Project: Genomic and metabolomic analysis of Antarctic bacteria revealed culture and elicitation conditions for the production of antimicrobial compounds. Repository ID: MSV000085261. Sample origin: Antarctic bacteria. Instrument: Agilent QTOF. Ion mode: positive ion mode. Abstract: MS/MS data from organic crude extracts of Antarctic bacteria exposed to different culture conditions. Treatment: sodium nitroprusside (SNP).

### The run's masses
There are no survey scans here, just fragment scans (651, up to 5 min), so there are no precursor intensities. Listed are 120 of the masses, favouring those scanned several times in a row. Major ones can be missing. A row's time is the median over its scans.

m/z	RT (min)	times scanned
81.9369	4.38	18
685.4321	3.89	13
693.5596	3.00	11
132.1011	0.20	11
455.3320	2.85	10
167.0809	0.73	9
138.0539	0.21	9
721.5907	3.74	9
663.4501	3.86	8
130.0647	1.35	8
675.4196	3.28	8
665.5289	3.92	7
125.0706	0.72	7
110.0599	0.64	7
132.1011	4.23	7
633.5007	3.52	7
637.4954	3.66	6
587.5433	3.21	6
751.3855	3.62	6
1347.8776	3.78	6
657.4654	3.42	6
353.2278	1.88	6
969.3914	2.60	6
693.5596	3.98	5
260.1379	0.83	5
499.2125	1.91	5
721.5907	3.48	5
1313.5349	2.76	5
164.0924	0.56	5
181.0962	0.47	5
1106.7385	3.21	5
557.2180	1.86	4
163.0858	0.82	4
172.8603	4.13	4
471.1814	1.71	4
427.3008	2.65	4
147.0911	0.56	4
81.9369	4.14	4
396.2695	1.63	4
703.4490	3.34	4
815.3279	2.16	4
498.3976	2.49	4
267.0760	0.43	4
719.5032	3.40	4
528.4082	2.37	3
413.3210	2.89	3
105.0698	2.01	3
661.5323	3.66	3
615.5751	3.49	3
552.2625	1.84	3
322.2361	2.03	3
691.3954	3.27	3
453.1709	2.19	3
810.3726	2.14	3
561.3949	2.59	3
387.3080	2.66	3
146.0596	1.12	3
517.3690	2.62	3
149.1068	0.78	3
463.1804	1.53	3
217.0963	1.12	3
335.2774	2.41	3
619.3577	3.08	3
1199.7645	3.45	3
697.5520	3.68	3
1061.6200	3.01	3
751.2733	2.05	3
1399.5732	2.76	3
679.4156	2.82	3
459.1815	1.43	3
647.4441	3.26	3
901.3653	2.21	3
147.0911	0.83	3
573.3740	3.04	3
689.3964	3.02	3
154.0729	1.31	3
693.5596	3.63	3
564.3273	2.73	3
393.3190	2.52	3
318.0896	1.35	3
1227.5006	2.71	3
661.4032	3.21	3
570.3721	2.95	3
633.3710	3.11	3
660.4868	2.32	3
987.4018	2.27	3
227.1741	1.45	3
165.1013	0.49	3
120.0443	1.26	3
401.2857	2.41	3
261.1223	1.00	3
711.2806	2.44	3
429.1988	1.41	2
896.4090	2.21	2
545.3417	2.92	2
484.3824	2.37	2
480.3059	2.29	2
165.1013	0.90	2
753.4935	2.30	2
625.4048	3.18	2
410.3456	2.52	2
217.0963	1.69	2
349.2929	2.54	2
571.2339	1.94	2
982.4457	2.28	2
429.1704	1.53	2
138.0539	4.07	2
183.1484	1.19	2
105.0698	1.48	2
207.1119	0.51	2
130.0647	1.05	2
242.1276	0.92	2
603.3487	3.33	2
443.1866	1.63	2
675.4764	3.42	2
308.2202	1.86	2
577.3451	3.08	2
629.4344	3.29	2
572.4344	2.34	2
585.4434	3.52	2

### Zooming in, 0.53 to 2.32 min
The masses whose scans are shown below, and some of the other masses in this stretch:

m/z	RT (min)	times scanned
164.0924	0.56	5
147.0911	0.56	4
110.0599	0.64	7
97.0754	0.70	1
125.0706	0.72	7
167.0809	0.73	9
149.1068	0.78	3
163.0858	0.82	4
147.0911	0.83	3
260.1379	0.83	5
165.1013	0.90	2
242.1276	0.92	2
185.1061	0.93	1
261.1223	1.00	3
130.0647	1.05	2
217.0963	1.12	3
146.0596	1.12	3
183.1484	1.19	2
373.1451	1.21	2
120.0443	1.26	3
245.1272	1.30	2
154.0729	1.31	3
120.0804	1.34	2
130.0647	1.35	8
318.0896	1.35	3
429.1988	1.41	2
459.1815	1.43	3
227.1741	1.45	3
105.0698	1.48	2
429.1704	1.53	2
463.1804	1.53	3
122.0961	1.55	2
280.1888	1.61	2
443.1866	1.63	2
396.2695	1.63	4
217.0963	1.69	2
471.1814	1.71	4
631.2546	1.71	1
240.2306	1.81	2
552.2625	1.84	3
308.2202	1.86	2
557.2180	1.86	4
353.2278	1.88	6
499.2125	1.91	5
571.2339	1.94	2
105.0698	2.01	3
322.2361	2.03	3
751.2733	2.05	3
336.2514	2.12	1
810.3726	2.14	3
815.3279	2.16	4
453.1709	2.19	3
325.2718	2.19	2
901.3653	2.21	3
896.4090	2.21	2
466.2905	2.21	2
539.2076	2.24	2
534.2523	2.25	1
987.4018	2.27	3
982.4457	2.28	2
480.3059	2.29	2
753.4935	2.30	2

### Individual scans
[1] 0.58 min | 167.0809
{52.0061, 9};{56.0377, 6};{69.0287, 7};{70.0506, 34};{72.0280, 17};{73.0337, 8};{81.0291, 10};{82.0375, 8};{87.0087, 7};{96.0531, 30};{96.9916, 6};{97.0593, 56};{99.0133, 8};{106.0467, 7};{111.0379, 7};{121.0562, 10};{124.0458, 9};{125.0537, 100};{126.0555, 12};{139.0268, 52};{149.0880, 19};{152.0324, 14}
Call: Best ion formula, uncertain: C8H11N2O2+. A better scan would help confirm this. Much of the strong signal is not assigned to this ion.

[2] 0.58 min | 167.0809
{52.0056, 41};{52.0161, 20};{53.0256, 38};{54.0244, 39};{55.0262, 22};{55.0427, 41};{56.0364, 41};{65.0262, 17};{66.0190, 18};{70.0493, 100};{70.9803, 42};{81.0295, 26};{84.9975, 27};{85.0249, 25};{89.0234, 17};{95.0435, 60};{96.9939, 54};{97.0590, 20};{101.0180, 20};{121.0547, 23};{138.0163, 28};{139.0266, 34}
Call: Best ion formula, uncertain: C8H11N2O2+. A better scan would help confirm this. Much of the strong signal is not assigned to this ion.

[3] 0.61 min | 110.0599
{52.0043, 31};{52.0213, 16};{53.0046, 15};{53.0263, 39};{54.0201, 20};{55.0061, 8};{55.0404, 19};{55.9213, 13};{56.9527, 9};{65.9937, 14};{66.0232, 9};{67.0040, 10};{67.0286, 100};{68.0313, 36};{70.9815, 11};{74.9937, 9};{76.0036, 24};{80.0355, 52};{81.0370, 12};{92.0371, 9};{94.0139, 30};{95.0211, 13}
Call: Best ion formula, uncertain: C6H8NO+. Much of the strong signal is not assigned to this ion.

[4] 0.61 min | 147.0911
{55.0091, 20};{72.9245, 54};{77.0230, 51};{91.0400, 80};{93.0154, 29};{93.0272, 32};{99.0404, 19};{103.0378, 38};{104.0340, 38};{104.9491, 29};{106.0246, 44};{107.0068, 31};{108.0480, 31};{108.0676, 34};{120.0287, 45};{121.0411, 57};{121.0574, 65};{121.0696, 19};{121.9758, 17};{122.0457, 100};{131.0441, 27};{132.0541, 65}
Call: Best ion formula, uncertain: C9H11N2+.

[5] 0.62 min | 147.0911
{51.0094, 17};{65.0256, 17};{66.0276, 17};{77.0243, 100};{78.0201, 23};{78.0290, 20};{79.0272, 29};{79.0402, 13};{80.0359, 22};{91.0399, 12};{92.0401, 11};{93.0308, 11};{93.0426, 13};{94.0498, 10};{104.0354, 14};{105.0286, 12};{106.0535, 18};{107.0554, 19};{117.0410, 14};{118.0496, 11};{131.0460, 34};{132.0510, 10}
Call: Best ion formula, uncertain: C9H11N2+. A better scan would help confirm this.

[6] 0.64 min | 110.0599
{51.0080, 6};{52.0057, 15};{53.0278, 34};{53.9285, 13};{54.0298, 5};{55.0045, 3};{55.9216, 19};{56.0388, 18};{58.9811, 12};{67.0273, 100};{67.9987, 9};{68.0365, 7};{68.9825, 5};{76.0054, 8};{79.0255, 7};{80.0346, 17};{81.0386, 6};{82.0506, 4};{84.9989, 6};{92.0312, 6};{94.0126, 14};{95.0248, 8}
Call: The ion is C6H8NO+. A better scan would help confirm this. Much of the strong signal is not assigned to this ion.

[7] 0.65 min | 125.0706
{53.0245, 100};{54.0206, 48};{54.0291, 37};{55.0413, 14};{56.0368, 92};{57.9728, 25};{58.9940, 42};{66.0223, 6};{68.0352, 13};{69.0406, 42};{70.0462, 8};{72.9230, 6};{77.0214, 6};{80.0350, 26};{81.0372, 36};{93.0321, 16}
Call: C6H9N2O+; most likely C6H8N2O as [M+H]+. No structure assigned. A better scan would help confirm this.
Candidates for C6H8N2O [M+H]+, with the chance of each: 2-methoxy-3-methylpyrazine, COc1nccnc1C 0.15; 3-oxa-6,7-diazatricyclo[3.2.2.02,4]non-6-ene, C1CC2N=NC1C1OC21 0.03; not listed 0.82

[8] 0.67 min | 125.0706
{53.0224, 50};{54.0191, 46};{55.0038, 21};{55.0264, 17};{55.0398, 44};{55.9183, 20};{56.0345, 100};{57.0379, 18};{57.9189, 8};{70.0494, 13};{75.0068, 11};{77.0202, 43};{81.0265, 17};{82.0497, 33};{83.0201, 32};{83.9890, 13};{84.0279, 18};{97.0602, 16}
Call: The ion is C6H9N2O+. A better scan would help confirm this. Much of the strong signal is not assigned to this ion.

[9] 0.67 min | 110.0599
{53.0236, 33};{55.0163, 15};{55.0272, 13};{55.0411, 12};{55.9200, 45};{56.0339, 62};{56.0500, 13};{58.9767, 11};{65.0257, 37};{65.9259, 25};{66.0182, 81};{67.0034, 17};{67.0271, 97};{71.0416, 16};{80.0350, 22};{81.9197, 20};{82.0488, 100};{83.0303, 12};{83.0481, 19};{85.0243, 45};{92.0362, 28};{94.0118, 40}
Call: Best ion formula, uncertain: C6H8NO+. Much of the strong signal is not assigned to this ion.

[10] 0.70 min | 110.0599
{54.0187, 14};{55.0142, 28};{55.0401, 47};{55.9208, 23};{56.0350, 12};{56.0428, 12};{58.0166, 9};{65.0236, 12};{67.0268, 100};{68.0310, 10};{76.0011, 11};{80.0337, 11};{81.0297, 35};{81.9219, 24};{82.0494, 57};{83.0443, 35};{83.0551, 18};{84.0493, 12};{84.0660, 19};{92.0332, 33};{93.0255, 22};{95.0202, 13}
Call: The ion is C6H8NO+. A better scan would help confirm this. Much of the strong signal is not assigned to this ion.

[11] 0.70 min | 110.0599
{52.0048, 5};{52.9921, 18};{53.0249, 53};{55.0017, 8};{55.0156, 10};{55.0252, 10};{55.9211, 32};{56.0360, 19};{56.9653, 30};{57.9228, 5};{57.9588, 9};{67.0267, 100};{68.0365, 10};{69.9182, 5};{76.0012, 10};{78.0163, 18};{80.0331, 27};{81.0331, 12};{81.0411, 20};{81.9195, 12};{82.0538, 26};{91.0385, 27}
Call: The ion is C6H8NO+. A better scan would help confirm this. Much of the strong signal is not assigned to this ion.

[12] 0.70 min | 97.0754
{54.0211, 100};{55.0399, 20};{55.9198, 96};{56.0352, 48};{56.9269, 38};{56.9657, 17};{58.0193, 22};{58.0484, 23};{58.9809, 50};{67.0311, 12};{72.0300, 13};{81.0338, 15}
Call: Best ion formula, uncertain: C5H9N2+. Much of the strong signal is not assigned to this ion.

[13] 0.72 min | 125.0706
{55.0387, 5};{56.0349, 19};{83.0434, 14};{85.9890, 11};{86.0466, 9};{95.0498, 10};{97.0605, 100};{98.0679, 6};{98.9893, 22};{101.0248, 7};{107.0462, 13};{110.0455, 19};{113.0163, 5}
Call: The ion is C6H9N2O+. A better scan would help confirm this.

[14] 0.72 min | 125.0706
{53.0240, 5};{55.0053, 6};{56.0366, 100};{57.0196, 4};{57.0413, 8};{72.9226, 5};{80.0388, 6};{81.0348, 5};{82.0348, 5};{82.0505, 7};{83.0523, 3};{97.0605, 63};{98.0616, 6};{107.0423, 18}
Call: C6H9N2O+; most likely C6H8N2O as [M+H]+. No structure assigned.
Candidates for C6H8N2O [M+H]+, with the chance of each: 2-methoxy-3-methylpyrazine, COc1nccnc1C 0.18; 3-oxa-6,7-diazatricyclo[3.2.2.02,4]non-6-ene, C1CC2N=NC1C1OC21 0.04; not listed 0.78
Peak formulas, by exact mass: 81.0348 C5H5O+ loss of CH4N2

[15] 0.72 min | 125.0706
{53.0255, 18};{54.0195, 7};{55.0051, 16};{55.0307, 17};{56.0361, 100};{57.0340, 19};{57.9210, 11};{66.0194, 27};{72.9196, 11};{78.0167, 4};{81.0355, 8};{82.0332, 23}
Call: C6H9N2O+; most likely C6H8N2O as [M+H]+. No structure assigned. A better scan would help confirm this.
Candidates for C6H8N2O [M+H]+, with the chance of each: 2-methoxy-3-methylpyrazine, COc1nccnc1C 0.15; 3-oxa-6,7-diazatricyclo[3.2.2.02,4]non-6-ene, C1CC2N=NC1C1OC21 0.03; not listed 0.82
Peak formulas, by exact mass: 57.0340 C3H5O+ loss of C3H4N2

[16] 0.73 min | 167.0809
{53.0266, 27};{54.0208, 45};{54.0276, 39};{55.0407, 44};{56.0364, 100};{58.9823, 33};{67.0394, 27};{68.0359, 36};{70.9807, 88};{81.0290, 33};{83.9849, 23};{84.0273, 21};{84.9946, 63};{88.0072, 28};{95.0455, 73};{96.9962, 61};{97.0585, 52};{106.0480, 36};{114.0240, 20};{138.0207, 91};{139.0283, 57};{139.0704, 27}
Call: Best ion formula, uncertain: C8H11N2O2+. Much of the strong signal is not assigned to this ion.

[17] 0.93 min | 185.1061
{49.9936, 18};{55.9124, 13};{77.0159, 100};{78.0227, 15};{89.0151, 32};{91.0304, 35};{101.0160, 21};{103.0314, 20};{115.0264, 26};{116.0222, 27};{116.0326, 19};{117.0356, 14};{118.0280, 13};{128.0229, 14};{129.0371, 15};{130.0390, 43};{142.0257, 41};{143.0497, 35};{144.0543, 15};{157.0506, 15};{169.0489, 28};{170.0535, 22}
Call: No confident match or formula.

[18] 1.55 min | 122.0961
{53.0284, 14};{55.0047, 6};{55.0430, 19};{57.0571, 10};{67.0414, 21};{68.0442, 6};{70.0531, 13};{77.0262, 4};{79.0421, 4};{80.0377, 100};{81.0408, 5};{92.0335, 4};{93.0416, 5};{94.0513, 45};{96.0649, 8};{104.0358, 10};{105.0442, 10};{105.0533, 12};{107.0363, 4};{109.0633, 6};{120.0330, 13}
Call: Best ion formula, uncertain: C8H12N+. A better scan would help confirm this. Much of the strong signal is not assigned to this ion.

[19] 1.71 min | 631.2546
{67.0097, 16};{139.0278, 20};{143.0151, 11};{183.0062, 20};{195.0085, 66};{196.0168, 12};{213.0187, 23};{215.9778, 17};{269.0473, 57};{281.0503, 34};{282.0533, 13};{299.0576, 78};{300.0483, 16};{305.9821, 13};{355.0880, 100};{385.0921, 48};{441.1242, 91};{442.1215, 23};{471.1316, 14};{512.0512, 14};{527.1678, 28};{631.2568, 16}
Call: C27H44NaO15+; most likely C27H44O15 as [M+Na]+. No structure assigned. A better scan would help confirm this.
Candidates for C27H44O15 [M+Na]+, with the chance of each: CC(O)CC(=O)OC(C)CC(=O)OC(C)CC(=O)OC(C)CC(=O)OC(C)CC(=O)OC(C)CC(=O)OCC(O)CO (in silico) 0.15; CC(O)CC(=O)OC(C)CC(=O)OC(C)CC(=O)OCC(O)COC(=O)CC(C)OC(=O)CC(C)OC(=O)CC(C)O 0.04; not listed 0.81
Peak formulas, by exact mass: 281.0503 C9H13O10+; 355.0880 C12H19O12+; 385.0921 C11H22NaO13+; 527.1678 C22H32NaO13+; 631.2568 C27H44NaO15+ (precursor)

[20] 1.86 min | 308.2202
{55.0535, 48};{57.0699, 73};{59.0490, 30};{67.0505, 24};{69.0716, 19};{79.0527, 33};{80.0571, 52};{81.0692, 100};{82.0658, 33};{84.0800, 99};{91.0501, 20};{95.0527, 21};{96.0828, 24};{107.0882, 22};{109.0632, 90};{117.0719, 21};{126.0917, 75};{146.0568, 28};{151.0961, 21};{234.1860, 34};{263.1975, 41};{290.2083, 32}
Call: The ion is C18H30NO3+.
Peak formulas, by exact mass: 55.0535 C4H7+; 57.0699 C4H9+; 59.0490 C3H7O+; 79.0527 C6H7+; 81.0692 C6H9+; 109.0632 C7H9O+; 234.1860 C15H24NO+ loss of C3H6O2; 263.1975 C17H27O2+ loss of CH3NO; 290.2083 C18H28NO2+ loss of H2O

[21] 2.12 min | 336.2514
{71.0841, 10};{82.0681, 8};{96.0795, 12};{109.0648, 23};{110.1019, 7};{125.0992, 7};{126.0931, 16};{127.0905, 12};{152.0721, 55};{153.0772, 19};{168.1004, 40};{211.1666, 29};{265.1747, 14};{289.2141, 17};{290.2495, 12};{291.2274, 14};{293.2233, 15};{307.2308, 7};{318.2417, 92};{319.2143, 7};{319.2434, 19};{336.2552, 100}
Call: The ion is C20H34NO3+.
Peak formulas, by exact mass: 71.0841 C5H11+; 96.0795 C6H10N+; 109.0648 C7H9O+; 168.1004 C9H14NO2+; 211.1666 C13H23O2+; 289.2141 C19H29O2+ loss of CH5NO; 290.2495 C19H32NO+ loss of CH2O2; 318.2417 C20H32NO2+ loss of H2O; 336.2552 C20H34NO3+ (precursor)

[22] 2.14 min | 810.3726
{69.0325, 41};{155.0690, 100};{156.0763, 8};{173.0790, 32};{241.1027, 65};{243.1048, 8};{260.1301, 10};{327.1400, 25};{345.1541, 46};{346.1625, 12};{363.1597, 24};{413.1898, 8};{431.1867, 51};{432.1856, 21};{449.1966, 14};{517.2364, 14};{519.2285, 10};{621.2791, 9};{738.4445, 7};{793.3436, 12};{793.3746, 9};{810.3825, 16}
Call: The ion is C36H60NO19+.
Peak formulas, by exact mass: 69.0325 C4H5O+; 155.0690 C8H11O3+; 173.0790 C8H13O4+; 241.1027 C19H13+; 345.1541 C16H25O8+; 346.1625 C19H24NO5+; 363.1597 C23H23O4+; 413.1898 C31H25O+; 432.1856 C19H30NO10+; 449.1966 C20H33O11+; 519.2285 C20H39O15+; 621.2791 C28H45O15+; 793.3436 C36H57O19+ loss of NH3

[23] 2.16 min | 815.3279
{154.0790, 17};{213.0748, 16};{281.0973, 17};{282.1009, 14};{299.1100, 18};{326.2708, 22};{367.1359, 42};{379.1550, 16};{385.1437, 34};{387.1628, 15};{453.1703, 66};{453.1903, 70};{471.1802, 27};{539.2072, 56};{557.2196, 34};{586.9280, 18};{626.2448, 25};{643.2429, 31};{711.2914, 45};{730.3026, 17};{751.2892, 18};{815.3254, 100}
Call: [M+Na]+ of C36H56O19, probably CC(O)CC(=O)OC(C)CC(=O)OC(C)CC(=O)OC(C)CC(=O)OC(C)CC(=O)OC(C)CC(=O)OC(C)CC(=O)OC(C)CC(=O)OC(C)CC(=O)O. A better scan would help confirm this.
Candidates for C36H56O19 [M+Na]+, with the chance of each: CC(O)CC(=O)OC(C)CC(=O)OC(C)CC(=O)OC(C)CC(=O)OC(C)CC(=O)OC(C)CC(=O)OC(C)CC(=O)OC(C)CC(=O)OC(C)CC(=O)O 0.74; not listed 0.26

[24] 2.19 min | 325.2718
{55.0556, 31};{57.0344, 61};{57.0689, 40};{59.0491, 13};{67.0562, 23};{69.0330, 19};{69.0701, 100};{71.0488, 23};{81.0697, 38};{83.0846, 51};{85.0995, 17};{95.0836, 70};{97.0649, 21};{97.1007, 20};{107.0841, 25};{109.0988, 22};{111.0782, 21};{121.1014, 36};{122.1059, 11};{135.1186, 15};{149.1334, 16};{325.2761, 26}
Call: The ion is C20H37O3+. Possibly formed in the source.
Peak formulas, by exact mass: 55.0556 C4H7+; 57.0344 C3H5O+; 57.0689 C4H9+; 59.0491 C3H7O+; 69.0330 C4H5O+; 69.0701 C5H9+; 71.0488 C4H7O+; 81.0697 C6H9+; 83.0846 C6H11+; 85.0995 C6H13+; 97.0649 C6H9O+; 97.1007 C7H13+; 107.0841 C8H11+; 121.1014 C9H13+; 149.1334 C11H17+; 325.2761 C20H37O3+ (precursor)

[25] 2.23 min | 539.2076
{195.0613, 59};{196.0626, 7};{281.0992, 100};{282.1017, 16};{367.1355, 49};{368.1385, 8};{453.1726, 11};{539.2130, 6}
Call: The ion is C24H36NaO12+.
Peak formulas, by exact mass: 195.0613 C8H12NaO4+; 539.2130 C24H36NaO12+ (precursor)

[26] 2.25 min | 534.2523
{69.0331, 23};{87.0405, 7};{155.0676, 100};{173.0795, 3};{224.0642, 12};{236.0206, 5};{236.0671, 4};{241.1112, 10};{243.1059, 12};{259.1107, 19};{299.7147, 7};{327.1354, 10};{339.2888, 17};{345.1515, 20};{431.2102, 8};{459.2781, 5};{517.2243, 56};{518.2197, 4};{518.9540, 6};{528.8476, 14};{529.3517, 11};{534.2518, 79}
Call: C24H40NO12+; most likely C24H36O12 as [M+NH4]+. No structure assigned.
Candidates for C24H36O12 [M+NH4]+, with the chance of each: CC1CC(=O)OC(C)CC(=O)OC(C)CC(=O)OC(C)CC(=O)OC(C)CC(=O)OC(C)CC(=O)O1 0.53; not listed 0.47
Peak formulas, by exact mass: 69.0331 C4H5O+; 236.0206 C10H6NO6+; 243.1059 C8H19O8+; 259.1107 C19H15O+; 339.2888 C21H39O3+; 345.1515 C16H25O8+; 431.2102 C17H35O12+; 517.2243 C24H37O12+ loss of NH3; 534.2518 C24H40NO12+ (precursor)

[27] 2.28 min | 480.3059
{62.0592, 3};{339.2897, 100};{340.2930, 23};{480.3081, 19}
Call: lysophosphatidylethanolamine; LPE 18:1; C23H46NO7P; [M+H]+.
Peak formulas, by exact mass: 339.2897 C21H39O3+; 480.3081 C23H47NO7P+ (precursor)

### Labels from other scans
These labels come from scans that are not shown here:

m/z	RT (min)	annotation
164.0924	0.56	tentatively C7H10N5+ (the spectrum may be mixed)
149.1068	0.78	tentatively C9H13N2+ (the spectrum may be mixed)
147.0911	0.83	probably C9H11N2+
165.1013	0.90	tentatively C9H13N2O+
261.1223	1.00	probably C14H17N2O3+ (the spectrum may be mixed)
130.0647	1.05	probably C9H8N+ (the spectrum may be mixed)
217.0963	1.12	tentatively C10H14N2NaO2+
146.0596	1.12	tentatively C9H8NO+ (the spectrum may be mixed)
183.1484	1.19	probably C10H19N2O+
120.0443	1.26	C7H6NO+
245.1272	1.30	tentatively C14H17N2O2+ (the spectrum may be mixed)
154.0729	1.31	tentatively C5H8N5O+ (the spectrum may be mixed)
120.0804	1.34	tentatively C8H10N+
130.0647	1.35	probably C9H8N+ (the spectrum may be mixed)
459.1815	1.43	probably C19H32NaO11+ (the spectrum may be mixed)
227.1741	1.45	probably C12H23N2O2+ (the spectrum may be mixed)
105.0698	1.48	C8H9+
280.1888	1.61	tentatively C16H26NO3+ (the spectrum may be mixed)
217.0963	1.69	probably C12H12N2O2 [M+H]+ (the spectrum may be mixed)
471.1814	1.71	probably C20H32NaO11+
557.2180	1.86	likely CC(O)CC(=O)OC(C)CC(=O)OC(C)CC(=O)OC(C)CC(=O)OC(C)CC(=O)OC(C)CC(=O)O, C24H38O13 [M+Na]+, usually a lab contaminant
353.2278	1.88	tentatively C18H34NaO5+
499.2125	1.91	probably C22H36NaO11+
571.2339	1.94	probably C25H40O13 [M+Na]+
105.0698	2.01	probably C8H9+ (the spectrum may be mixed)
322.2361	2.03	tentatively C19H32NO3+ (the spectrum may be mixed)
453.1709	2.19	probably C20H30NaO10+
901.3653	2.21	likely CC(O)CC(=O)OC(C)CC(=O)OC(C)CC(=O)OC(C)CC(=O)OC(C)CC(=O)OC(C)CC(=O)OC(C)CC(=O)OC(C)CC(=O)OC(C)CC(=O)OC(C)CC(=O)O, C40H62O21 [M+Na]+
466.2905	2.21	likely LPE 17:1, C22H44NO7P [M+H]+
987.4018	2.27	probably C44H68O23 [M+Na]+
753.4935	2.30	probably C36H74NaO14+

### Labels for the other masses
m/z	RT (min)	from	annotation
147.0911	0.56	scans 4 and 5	tentatively C9H11N2+
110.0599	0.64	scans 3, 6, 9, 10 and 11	tentatively C6H8NO+ (the spectrum may be mixed)
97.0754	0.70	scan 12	tentatively C5H9N2+ (the spectrum may be mixed)
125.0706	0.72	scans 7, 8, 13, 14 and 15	probably C6H8N2O [M+H]+
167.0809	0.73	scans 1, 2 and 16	tentatively C8H11N2O2+ (the spectrum may be mixed)
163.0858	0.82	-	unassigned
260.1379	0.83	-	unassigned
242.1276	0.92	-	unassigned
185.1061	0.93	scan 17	unassigned
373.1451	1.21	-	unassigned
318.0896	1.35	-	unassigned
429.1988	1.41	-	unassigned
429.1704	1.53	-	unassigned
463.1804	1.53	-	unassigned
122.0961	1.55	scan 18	tentatively C8H12N+ (the spectrum may be mixed)
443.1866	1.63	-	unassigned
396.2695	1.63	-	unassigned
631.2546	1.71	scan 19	probably C27H44O15 [M+Na]+
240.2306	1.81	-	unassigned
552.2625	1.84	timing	probably [M+NH4]+ of the molecule that gives 557.2180 (C24H38O13), usually a lab contaminant
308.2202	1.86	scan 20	C18H30NO3+
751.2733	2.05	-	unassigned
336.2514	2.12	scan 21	C20H34NO3+
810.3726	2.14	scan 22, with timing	probably [M+NH4]+ of the molecule that gives 815.3279 (C36H56O19), usually a lab contaminant
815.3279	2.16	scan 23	likely CC(O)CC(=O)OC(C)CC(=O)OC(C)CC(=O)OC(C)CC(=O)OC(C)CC(=O)OC(C)CC(=O)OC(C)CC(=O)OC(C)CC(=O)OC(C)CC(=O)O, C36H56O19 [M+Na]+, usually a lab contaminant
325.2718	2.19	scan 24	C20H37O3+
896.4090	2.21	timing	probably [M+NH4]+ of the molecule that gives 901.3653 (C40H62O21)
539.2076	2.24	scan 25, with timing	probably [M+Na]+ of the molecule that gives 534.2523 (C24H36O12)
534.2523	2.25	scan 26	probably C24H36O12 [M+NH4]+
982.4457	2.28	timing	probably [M+NH4]+ of the molecule that gives 987.4018 (C44H68O23)
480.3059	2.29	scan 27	LPE 18:1, C23H46NO7P [M+H]+

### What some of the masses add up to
- At 1.86 min, 2 masses probably come from one molecule, likely CC(O)CC(=O)OC(C)CC(=O)OC(C)CC(=O)OC(C)CC(=O)OC(C)CC(=O)OC(C)CC(=O)O (C24H38O13), usually a lab contaminant: 557.2180 [M+Na]+ and 552.2625 [M+NH4]+.
- At 2.16 min, 2 masses probably come from one molecule, likely CC(O)CC(=O)OC(C)CC(=O)OC(C)CC(=O)OC(C)CC(=O)OC(C)CC(=O)OC(C)CC(=O)OC(C)CC(=O)OC(C)CC(=O)OC(C)CC(=O)O (C36H56O19), usually a lab contaminant: 815.3279 [M+Na]+ and 810.3726 [M+NH4]+.
- At 2.21 min, 2 masses probably come from one molecule, likely CC(O)CC(=O)OC(C)CC(=O)OC(C)CC(=O)OC(C)CC(=O)OC(C)CC(=O)OC(C)CC(=O)OC(C)CC(=O)OC(C)CC(=O)OC(C)CC(=O)OC(C)CC(=O)O (C40H62O21): 901.3653 [M+Na]+ and 896.4090 [M+NH4]+.
- At 2.25 min, 2 masses probably come from one molecule, C24H36O12: 534.2523 [M+NH4]+ and 539.2076 [M+Na]+.
- At 2.27 min, 2 masses probably come from one molecule, C44H68O23: 987.4018 [M+Na]+ and 982.4457 [M+NH4]+.